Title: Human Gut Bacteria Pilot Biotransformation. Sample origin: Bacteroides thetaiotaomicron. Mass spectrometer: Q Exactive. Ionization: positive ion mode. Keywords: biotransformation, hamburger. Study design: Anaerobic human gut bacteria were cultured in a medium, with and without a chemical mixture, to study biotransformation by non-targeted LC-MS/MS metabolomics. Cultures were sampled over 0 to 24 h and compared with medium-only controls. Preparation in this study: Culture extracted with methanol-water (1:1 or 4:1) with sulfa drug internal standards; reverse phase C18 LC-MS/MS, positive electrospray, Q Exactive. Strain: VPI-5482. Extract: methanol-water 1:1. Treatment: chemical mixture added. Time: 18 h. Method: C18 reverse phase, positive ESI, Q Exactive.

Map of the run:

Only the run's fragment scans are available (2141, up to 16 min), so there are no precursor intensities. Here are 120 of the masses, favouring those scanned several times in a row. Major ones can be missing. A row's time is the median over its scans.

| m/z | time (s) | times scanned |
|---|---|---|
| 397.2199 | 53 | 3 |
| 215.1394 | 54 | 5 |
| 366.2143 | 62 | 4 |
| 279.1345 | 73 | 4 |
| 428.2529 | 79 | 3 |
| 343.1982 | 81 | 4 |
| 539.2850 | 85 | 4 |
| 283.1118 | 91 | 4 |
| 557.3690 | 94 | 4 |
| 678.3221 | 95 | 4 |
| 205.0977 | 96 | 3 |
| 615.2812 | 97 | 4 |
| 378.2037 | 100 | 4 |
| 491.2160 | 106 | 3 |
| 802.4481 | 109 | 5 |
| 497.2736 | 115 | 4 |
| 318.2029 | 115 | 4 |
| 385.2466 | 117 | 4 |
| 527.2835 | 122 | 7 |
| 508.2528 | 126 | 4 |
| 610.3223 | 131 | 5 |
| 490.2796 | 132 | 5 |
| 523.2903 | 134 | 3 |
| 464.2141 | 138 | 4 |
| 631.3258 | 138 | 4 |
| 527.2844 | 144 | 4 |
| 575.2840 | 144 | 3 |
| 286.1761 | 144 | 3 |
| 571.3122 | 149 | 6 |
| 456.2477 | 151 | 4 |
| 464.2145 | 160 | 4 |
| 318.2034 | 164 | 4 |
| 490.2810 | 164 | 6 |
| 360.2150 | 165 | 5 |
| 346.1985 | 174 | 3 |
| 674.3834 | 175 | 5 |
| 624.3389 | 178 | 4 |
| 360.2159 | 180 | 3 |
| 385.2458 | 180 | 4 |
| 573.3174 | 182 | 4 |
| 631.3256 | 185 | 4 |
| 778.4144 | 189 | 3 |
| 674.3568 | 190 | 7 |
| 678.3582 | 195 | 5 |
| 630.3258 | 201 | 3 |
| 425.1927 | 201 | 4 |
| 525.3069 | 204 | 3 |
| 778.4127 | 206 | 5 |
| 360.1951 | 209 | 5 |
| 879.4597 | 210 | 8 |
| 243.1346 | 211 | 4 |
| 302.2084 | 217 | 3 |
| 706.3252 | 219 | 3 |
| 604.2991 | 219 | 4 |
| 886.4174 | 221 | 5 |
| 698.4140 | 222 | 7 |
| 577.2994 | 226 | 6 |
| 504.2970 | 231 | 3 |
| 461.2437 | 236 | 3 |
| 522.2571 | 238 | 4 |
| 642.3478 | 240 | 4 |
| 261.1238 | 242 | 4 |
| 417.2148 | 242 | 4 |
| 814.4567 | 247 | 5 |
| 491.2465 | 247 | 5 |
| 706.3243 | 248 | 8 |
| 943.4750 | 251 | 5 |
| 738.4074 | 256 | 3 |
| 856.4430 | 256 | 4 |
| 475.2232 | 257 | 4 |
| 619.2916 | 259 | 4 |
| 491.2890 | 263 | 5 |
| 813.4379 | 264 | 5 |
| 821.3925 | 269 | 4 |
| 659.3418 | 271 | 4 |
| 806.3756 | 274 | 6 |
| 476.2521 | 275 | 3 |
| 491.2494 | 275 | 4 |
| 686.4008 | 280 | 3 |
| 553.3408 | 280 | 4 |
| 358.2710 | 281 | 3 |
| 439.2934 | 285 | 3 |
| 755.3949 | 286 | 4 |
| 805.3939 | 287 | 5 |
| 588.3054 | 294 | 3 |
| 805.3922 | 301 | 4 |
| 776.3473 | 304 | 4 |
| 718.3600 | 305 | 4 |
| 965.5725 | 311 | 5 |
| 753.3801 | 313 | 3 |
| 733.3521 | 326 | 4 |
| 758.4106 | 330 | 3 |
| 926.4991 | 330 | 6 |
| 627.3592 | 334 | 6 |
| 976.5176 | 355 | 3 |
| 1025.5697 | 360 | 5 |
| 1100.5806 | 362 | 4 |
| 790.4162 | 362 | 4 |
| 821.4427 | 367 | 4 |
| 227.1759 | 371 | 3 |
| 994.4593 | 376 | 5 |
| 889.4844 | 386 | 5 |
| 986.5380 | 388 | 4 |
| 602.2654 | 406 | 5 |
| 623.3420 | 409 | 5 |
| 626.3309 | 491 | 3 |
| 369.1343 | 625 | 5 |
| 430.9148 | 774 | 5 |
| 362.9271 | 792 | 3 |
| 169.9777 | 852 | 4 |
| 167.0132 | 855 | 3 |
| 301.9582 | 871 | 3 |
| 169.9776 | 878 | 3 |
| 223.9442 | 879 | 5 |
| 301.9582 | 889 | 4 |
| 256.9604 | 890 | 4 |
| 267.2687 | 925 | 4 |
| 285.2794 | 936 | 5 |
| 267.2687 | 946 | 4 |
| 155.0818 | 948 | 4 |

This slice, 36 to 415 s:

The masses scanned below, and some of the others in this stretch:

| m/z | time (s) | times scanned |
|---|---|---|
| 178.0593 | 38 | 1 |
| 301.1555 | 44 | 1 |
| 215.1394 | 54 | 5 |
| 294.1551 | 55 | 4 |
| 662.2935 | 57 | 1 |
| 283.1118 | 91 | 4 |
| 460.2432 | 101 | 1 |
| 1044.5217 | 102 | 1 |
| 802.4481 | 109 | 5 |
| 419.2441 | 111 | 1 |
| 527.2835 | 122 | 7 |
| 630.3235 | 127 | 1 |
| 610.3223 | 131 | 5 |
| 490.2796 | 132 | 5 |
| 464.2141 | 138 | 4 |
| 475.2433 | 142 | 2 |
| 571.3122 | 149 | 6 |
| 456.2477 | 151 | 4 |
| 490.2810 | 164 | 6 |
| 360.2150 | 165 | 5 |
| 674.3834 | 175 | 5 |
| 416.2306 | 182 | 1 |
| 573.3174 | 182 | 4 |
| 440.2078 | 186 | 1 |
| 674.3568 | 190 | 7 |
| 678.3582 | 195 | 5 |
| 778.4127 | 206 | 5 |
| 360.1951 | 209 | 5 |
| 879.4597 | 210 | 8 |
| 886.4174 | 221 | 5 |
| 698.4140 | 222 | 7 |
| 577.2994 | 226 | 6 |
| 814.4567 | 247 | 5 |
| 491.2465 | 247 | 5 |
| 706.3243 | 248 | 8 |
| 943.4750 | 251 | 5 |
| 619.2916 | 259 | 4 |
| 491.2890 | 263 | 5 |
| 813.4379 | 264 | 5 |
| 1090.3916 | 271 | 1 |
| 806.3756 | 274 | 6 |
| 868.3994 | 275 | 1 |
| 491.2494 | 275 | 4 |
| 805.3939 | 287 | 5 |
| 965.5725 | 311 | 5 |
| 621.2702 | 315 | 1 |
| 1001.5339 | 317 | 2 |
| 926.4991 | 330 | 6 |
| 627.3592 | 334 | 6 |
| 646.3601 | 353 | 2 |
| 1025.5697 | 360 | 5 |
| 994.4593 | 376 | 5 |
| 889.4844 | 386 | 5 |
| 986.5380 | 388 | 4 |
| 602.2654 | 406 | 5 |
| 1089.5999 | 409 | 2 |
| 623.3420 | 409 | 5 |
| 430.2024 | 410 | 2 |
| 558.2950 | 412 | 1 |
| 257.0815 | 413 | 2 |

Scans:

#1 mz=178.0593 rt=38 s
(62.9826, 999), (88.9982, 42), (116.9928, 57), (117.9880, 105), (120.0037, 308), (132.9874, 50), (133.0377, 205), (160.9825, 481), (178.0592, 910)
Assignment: Ion formula C6H9N3NaO2+; adduct and structure open.

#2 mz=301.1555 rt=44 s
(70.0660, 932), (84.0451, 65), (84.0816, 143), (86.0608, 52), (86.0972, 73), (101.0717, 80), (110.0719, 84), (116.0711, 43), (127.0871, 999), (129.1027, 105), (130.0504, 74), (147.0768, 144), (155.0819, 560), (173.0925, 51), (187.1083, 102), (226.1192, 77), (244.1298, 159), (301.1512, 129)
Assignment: Tentative composition C17H21N2O3+. The call may need more than this one scan. Confidence 0.68.
Assigned peaks: 70.0660: C4H8N+; 84.0451: C4H6NO+; 84.0816: C5H10N+; 86.0608: C4H8NO+; 86.0972: C5H12N+; 101.0717: C4H9N2O+; 116.0711: C5H10NO2+ (C12H11NO lost); 127.0871: C6H11N2O+ (C11H10O2 lost); 129.1027: C6H13N2O+ (C11H8O2 lost); 130.0504: C5H8NO3+ (C12H13N lost); 147.0768: C5H11N2O3+ (C12H10 lost); 155.0819: C7H11N2O2+ (C10H10O lost); 173.0925: C7H13N2O3+ (C10H8 lost); 187.1083: C8H15N2O3+ (C9H6 lost)

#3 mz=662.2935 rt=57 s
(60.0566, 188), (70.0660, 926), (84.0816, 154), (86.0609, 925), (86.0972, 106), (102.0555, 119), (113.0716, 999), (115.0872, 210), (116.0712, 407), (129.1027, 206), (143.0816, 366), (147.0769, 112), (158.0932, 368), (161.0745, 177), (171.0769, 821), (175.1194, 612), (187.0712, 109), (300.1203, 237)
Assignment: By mass alone: 171.0769 C7H11N2O3+, 158.0932 C6H12N3O2+, 147.0769 C5H11N2O3+, 143.0816 C6H11N2O2+, 129.1027 C6H13N2O+, 116.0712 C5H10NO2+, 115.0872 C5H11N2O+, 113.0716 C5H9N2O+, 102.0555 C4H8NO2+, 86.0972 C5H12N+, 86.0609 C4H8NO+, 84.0816 C5H10N+, 70.0660 C4H8N+. Commonly read as 84.0816 (lysine or pipecolate immonium), 70.0660 (proline immonium), though other structures fit.

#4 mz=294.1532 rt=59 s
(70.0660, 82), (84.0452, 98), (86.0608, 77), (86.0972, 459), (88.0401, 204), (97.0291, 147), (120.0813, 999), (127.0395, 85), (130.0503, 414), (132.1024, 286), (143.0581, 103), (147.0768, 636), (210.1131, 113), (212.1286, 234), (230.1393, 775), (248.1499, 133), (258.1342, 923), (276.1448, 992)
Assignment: By mass alone: 147.0768 C5H11N2O3+, 132.1024 C6H14NO2+, 130.0503 C5H8NO3+, 120.0813 C8H10N+, 97.0291 C5H5O2+, 88.0401 C3H6NO2+, 86.0972 C5H12N+, 86.0608 C4H8NO+, 84.0452 C4H6NO+, 70.0660 C4H8N+. Commonly read as 120.0813 (phenylalanine immonium), 86.0972 (leucine or isoleucine immonium), though other structures fit.

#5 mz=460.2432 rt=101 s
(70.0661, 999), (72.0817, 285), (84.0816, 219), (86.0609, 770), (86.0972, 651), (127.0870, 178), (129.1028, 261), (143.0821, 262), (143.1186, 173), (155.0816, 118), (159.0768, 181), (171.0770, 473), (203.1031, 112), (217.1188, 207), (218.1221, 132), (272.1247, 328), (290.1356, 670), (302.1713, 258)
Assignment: By mass alone: 171.0770 C7H11N2O3+, 159.0768 C6H11N2O3+, 143.1186 C7H15N2O+, 143.0821 C6H11N2O2+, 129.1028 C6H13N2O+, 127.0870 C6H11N2O+, 86.0972 C5H12N+, 86.0609 C4H8NO+, 84.0816 C5H10N+, 72.0817 C4H10N+. Commonly read as 86.0972 (leucine or isoleucine immonium), 84.0816 (lysine or pipecolate immonium), though other structures fit.

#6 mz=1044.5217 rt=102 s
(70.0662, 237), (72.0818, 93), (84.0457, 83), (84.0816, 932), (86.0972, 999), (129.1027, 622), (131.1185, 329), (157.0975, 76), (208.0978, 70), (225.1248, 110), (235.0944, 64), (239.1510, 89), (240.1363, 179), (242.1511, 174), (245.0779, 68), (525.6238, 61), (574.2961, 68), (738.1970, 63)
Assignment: By mass alone: 157.0975 C7H13N2O2+, 131.1185 C6H15N2O+, 129.1027 C6H13N2O+, 86.0972 C5H12N+, 84.0816 C5H10N+. Commonly read as 86.0972 (leucine or isoleucine immonium), 84.0816 (lysine or pipecolate immonium), though other structures fit.

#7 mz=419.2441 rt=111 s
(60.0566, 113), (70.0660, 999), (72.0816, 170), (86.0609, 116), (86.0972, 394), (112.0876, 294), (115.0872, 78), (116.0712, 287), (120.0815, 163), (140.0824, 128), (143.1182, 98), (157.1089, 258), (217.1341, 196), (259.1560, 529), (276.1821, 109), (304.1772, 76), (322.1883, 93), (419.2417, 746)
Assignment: By mass alone: 157.1089 C6H13N4O+, 143.1182 C7H15N2O+, 140.0824 C6H10N3O+, 120.0815 C8H10N+, 116.0712 C5H10NO2+, 115.0872 C5H11N2O+, 112.0876 C5H10N3+, 86.0972 C5H12N+, 86.0609 C4H8NO+, 72.0816 C4H10N+, 70.0660 C4H8N+. Commonly read as 120.0815 (phenylalanine immonium), 86.0972 (leucine or isoleucine immonium), 70.0660 (proline immonium), though other structures fit. Formula candidates: C17H35N6O4S+, score 0.34; C25H31N4O2+, score 0.18.

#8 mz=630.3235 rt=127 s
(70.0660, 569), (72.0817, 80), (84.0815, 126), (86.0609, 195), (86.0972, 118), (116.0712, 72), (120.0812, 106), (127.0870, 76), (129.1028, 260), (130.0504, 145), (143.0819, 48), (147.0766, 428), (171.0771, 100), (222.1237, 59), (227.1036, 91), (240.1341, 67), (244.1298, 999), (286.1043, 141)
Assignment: Tentative composition C30H44N7O8+. This scan alone may not settle the call. Confidence 0.54.
Ranked candidates for C30H43N7O8 [M+H]+: NCCCCC(NC(=O)C1CCC(=O)N1)C(=O)NC(Cc1ccccc1)C(=O)N1CCCC1C(=O)NC(CCC(N)=O)C(=O)O (in silico): 0.10; something else: 0.90
Assigned peaks: 70.0660: C4H8N+; 72.0817: C4H10N+; 84.0815: C5H10N+; 86.0609: C4H8NO+; 86.0972: C5H12N+; 116.0712: C5H10NO2+; 120.0812: C8H10N+; 127.0870: C6H11N2O+; 129.1028: C6H13N2O+; 130.0504: C5H8NO3+; 143.0819: C6H11N2O2+; 147.0766: C5H11N2O3+; 171.0771: C7H11N2O3+; 222.1237: C11H16N3O2+; 227.1036: C10H15N2O4+; 244.1298: C10H18N3O4+; 286.1043: C11H16N3O6+

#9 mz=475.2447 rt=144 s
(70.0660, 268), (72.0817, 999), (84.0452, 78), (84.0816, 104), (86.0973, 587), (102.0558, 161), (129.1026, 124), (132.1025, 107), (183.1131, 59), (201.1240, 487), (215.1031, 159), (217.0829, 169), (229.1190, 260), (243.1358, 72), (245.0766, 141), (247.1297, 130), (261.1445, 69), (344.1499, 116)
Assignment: By mass alone: 132.1025 C6H14NO2+, 129.1026 C6H13N2O+, 102.0558 C4H8NO2+, 86.0973 C5H12N+, 84.0816 C5H10N+, 84.0452 C4H6NO+, 72.0817 C4H10N+, 70.0660 C4H8N+. Commonly read as 86.0973 (leucine or isoleucine immonium), 70.0660 (proline immonium), though other structures fit. Formula candidates: C25H35N2O7+, score 0.43.

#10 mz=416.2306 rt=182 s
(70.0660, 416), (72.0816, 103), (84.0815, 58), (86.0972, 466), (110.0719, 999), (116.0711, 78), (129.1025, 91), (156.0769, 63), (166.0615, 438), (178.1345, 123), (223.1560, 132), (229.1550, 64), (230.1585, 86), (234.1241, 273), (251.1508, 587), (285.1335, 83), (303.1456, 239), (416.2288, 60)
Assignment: Tentatively CCC(C)C(N)C(=O)NC(Cc1cnc[nH]1)C(=O)NC(Cc1ccccc1)C(=O)O or a related isomer (C21H29N5O4, [M+H]+). This scan alone may not settle the call. Confidence 0.51.
Ranked candidates for C21H29N5O4 [M+H]+: CCC(C)C(N)C(=O)NC(Cc1cnc[nH]1)C(=O)NC(Cc1ccccc1)C(=O)O: 0.15; CC(C)CC(N)C(=O)NC(Cc1cnc[nH]1)C(=O)NC(Cc1ccccc1)C(=O)O: 0.03; something else: 0.82
Assigned peaks: 70.0660: C4H8N+; 72.0816: C4H10N+; 84.0815: C5H10N+; 86.0972: C5H12N+; 110.0719: C5H8N3+; 116.0711: C5H10NO2+; 129.1025: C6H13N2O+; 156.0769: C6H10N3O2+; 166.0615: C7H8N3O2+; 178.1345: C10H16N3+; 223.1560: C11H19N4O+ (C10H11NO3 lost); 229.1550: C11H21N2O3+ (C10H9N3O lost); 234.1241: C12H16N3O2+ (C9H14N2O2 lost); 251.1508: C12H19N4O2+ (C9H11NO2 lost); 303.1456: C15H19N4O3+ (C6H11NO lost); 416.2288: C21H30N5O4+ precursor

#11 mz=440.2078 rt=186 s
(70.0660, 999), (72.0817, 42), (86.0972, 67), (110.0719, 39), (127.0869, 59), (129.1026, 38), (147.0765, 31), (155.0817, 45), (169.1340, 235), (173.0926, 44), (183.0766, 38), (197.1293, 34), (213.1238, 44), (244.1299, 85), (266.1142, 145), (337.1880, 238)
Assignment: By mass alone: 169.1340 C9H17N2O+, 127.0869 C6H11N2O+, 86.0972 C5H12N+, 70.0660 C4H8N+. Commonly read as 70.0660 (proline immonium), though other structures fit.

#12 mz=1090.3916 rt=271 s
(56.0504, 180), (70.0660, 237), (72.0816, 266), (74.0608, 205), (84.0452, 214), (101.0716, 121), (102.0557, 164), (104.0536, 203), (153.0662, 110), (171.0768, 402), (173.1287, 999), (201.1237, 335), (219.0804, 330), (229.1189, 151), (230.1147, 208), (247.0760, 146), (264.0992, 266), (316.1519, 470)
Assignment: By mass alone: 171.0768 C7H11N2O3+, 153.0662 C7H9N2O2+, 102.0557 C4H8NO2+, 101.0716 C4H9N2O+, 84.0452 C4H6NO+, 74.0608 C3H8NO+, 72.0816 C4H10N+, 70.0660 C4H8N+. Commonly read as 84.0452 (glutamate or glutamine fragment), 70.0660 (proline immonium), though other structures fit.

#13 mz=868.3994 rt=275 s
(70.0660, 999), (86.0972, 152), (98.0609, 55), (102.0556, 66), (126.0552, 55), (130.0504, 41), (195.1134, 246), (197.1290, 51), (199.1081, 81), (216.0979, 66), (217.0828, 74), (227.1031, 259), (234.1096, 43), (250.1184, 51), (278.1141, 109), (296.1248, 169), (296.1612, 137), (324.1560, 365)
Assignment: By mass alone: 126.0552 C6H8NO2+, 102.0556 C4H8NO2+, 98.0609 C5H8NO+, 86.0972 C5H12N+, 70.0660 C4H8N+. Commonly read as 86.0972 (leucine or isoleucine immonium), 70.0660 (proline immonium), though other structures fit.

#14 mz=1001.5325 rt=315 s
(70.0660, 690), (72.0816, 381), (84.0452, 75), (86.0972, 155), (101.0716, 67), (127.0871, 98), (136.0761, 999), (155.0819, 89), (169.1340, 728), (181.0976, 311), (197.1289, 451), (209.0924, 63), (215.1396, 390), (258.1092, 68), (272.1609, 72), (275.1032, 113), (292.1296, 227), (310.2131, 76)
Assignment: Likely CC(C)CC(NC(=O)C(NC(=O)C1CCCN1C(=O)C(CCC(=O)O)NC(=O)C(CCC(N)=O)NC(=O)C(N)Cc1ccc(O)cc1)C(C)C)C(=O)NCC(=O)N1CCCC1C(=O)NC(C(=O)O)C(C)C or a close isomer (C47H72N10O14, [M+H]+). Confidence 0.74. Likely class: Carboxylic acids and derivatives.
Assigned peaks: 70.0660: C4H8N+; 72.0816: C4H10N+; 84.0452: C4H6NO+; 86.0972: C5H12N+; 101.0716: C4H9N2O+; 127.0871: C6H11N2O+; 136.0761: C8H10NO+; 155.0819: C7H11N2O2+; 169.1340: C9H17N2O+; 181.0976: C9H13N2O2+; 197.1289: C10H17N2O2+; 209.0924: C10H13N2O3+; 215.1396: C10H19N2O3+; 258.1092: C10H16N3O5+; 272.1609: C12H22N3O4+; 275.1032: C14H15N2O4+; 292.1296: C14H18N3O4+; 310.2131: C16H28N3O3+

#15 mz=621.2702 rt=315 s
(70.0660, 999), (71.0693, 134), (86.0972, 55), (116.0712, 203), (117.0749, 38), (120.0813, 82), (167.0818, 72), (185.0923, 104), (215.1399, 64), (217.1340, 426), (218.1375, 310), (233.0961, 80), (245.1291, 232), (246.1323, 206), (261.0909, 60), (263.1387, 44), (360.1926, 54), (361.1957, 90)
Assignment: By mass alone: 120.0813 C8H10N+, 116.0712 C5H10NO2+, 86.0972 C5H12N+, 70.0660 C4H8N+. Commonly read as 70.0660 (proline immonium), though other structures fit.

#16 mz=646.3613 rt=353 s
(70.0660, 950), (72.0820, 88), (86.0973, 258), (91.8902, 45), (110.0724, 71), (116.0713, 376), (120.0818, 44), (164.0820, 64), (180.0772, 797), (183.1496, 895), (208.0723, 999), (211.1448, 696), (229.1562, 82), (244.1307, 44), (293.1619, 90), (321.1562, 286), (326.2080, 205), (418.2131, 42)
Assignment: By mass alone: 116.0713 C5H10NO2+, 86.0973 C5H12N+, 70.0660 C4H8N+. Commonly read as 86.0973 (leucine or isoleucine immonium), 70.0660 (proline immonium), though other structures fit.

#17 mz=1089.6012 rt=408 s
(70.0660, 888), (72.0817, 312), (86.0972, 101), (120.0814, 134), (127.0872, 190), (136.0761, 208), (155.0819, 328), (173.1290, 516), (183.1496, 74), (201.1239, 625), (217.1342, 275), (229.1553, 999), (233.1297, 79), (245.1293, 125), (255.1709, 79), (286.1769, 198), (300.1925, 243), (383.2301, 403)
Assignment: Ion formula C55H81N10O13+; adduct and structure open. Confidence 0.96.
Assigned peaks: 70.0660: C4H8N+; 72.0817: C4H10N+; 86.0972: C5H12N+; 120.0814: C8H10N+; 127.0872: C6H11N2O+; 136.0761: C8H10NO+; 155.0819: C7H11N2O2+; 173.1290: C8H17N2O2+; 183.1496: C10H19N2O+; 201.1239: C9H17N2O3+; 217.1342: C13H17N2O+; 229.1553: C11H21N2O3+; 233.1297: C13H17N2O2+; 245.1293: C14H17N2O2+; 255.1709: C13H23N2O3+; 286.1769: C13H24N3O4+; 300.1925: C14H26N3O4+

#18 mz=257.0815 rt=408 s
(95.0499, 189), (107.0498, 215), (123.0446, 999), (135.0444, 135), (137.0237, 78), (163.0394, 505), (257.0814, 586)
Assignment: [M+H]+ of Dihydrodaidzein (C15H12O4); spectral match. c1cc(O)ccc1C1COc2cc(O)ccc2C1=O Regioisomers cannot be ruled out by MS2. (Isoflavonoids).
Assigned peaks: 95.0499: C6H7O+ (piece *c1ccc(O)cc1); 107.0498: C7H7O+ (C8H6O3 lost); 123.0446: C7H7O2+ (C8H6O2 lost); 135.0444: C8H7O2+ (C7H6O2 lost); 137.0237: C7H5O3+ (C8H8O lost); 163.0394: C9H7O3+ (piece *C1COc2cc(O)ccc2C1=O); 257.0814: C15H13O4+ precursor

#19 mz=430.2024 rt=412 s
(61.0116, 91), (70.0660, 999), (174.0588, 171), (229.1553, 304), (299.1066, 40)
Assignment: C19H32N3O6S+; most likely C19H31N3O6S as [M+H]+. No structure assigned. Confidence 0.97.
Assigned peaks: 61.0116: C2H5S+; 70.0660: C4H8N+; 174.0588: C7H12NO2S+; 229.1553: C11H21N2O3+; 299.1066: C13H19N2O4S+ (C6H13NO2 lost)

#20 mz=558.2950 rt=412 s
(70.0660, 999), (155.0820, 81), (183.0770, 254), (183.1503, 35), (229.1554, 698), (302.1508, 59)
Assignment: Ion formula C28H40N5O7+; adduct and structure open. Confidence 0.96.
Assigned peaks: 70.0660: C4H8N+; 155.0820: C7H11N2O2+; 183.0770: C8H11N2O3+; 229.1554: C11H21N2O3+; 302.1508: C16H20N3O3+

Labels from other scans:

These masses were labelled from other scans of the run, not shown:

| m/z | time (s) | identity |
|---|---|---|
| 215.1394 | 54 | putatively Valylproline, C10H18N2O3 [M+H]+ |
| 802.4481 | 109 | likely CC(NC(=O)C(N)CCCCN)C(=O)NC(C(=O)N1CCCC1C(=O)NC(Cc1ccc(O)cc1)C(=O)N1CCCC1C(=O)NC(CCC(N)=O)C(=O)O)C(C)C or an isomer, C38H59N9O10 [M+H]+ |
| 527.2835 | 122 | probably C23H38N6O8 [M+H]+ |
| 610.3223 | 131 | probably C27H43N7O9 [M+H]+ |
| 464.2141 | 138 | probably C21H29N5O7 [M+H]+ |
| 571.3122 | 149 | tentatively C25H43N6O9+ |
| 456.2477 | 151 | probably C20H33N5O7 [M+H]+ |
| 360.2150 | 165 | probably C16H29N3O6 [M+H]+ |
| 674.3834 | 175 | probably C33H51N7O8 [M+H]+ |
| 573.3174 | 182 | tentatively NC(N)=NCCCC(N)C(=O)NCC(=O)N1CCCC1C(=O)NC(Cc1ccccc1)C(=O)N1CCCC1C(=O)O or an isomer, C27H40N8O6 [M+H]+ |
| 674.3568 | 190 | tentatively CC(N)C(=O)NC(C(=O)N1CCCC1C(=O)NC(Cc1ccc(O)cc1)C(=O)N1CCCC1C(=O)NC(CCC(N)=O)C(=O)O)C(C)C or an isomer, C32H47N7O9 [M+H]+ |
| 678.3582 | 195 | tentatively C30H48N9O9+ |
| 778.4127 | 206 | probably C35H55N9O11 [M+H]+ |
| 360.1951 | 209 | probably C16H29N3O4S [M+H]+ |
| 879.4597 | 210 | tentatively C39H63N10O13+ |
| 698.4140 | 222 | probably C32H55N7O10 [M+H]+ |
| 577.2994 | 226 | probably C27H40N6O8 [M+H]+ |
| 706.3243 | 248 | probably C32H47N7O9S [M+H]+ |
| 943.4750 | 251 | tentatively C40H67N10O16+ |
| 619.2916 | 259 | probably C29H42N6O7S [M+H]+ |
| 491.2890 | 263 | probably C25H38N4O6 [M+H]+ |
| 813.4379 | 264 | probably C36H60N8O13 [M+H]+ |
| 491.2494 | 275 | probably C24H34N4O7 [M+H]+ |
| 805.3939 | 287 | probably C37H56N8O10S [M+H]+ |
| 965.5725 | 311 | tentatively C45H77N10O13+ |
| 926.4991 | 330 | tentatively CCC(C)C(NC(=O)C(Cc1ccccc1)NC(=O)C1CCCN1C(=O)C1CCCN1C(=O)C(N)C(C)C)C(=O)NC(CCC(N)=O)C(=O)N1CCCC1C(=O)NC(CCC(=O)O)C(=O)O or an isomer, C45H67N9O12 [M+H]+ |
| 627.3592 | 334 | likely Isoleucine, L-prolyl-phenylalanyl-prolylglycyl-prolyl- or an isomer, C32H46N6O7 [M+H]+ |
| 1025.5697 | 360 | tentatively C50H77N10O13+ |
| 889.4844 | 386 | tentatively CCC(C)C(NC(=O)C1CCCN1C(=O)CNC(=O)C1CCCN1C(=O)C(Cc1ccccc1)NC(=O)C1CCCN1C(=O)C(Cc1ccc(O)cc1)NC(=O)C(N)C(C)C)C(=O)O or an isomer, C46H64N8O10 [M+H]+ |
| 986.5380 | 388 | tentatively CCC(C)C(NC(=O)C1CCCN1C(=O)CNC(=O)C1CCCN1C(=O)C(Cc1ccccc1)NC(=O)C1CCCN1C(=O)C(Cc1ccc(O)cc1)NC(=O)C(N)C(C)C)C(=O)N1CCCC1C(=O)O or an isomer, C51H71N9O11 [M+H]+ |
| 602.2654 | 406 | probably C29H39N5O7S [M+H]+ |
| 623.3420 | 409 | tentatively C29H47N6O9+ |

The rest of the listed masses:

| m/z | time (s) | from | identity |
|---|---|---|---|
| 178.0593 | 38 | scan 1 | probably C6H9N3NaO2+ |
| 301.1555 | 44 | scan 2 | tentatively C17H21N2O3+ |
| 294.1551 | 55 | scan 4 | not assigned |
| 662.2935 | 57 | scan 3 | not assigned |
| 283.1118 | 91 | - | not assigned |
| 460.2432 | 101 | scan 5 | not assigned |
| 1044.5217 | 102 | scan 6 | not assigned |
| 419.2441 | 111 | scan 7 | not assigned |
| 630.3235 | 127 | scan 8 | tentatively C30H44N7O8+ |
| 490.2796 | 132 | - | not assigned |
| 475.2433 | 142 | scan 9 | not assigned |
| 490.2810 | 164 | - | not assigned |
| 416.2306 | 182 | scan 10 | tentatively CCC(C)C(N)C(=O)NC(Cc1cnc[nH]1)C(=O)NC(Cc1ccccc1)C(=O)O or an isomer, C21H29N5O4 [M+H]+ |
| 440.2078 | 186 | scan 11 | not assigned |
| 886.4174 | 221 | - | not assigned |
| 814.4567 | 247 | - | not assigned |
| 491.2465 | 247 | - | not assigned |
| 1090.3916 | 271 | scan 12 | not assigned |
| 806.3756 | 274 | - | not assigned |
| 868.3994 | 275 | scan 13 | not assigned |
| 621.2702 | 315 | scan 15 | not assigned |
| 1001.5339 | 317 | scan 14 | likely CC(C)CC(NC(=O)C(NC(=O)C1CCCN1C(=O)C(CCC(=O)O)NC(=O)C(CCC(N)=O)NC(=O)C(N)Cc1ccc(O)cc1)C(C)C)C(=O)NCC(=O)N1CCCC1C(=O)NC(C(=O)O)C(C)C or an isomer, C47H72N10O14 [M+H]+ |
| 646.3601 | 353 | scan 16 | not assigned |
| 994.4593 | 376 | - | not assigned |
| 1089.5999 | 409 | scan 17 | C55H81N10O13+ |
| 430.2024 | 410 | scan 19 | probably C19H31N3O6S [M+H]+ |
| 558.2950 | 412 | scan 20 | C28H40N5O7+ |
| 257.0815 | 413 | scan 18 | putatively Dihydrodaidzein, C15H12O4 [M+H]+ |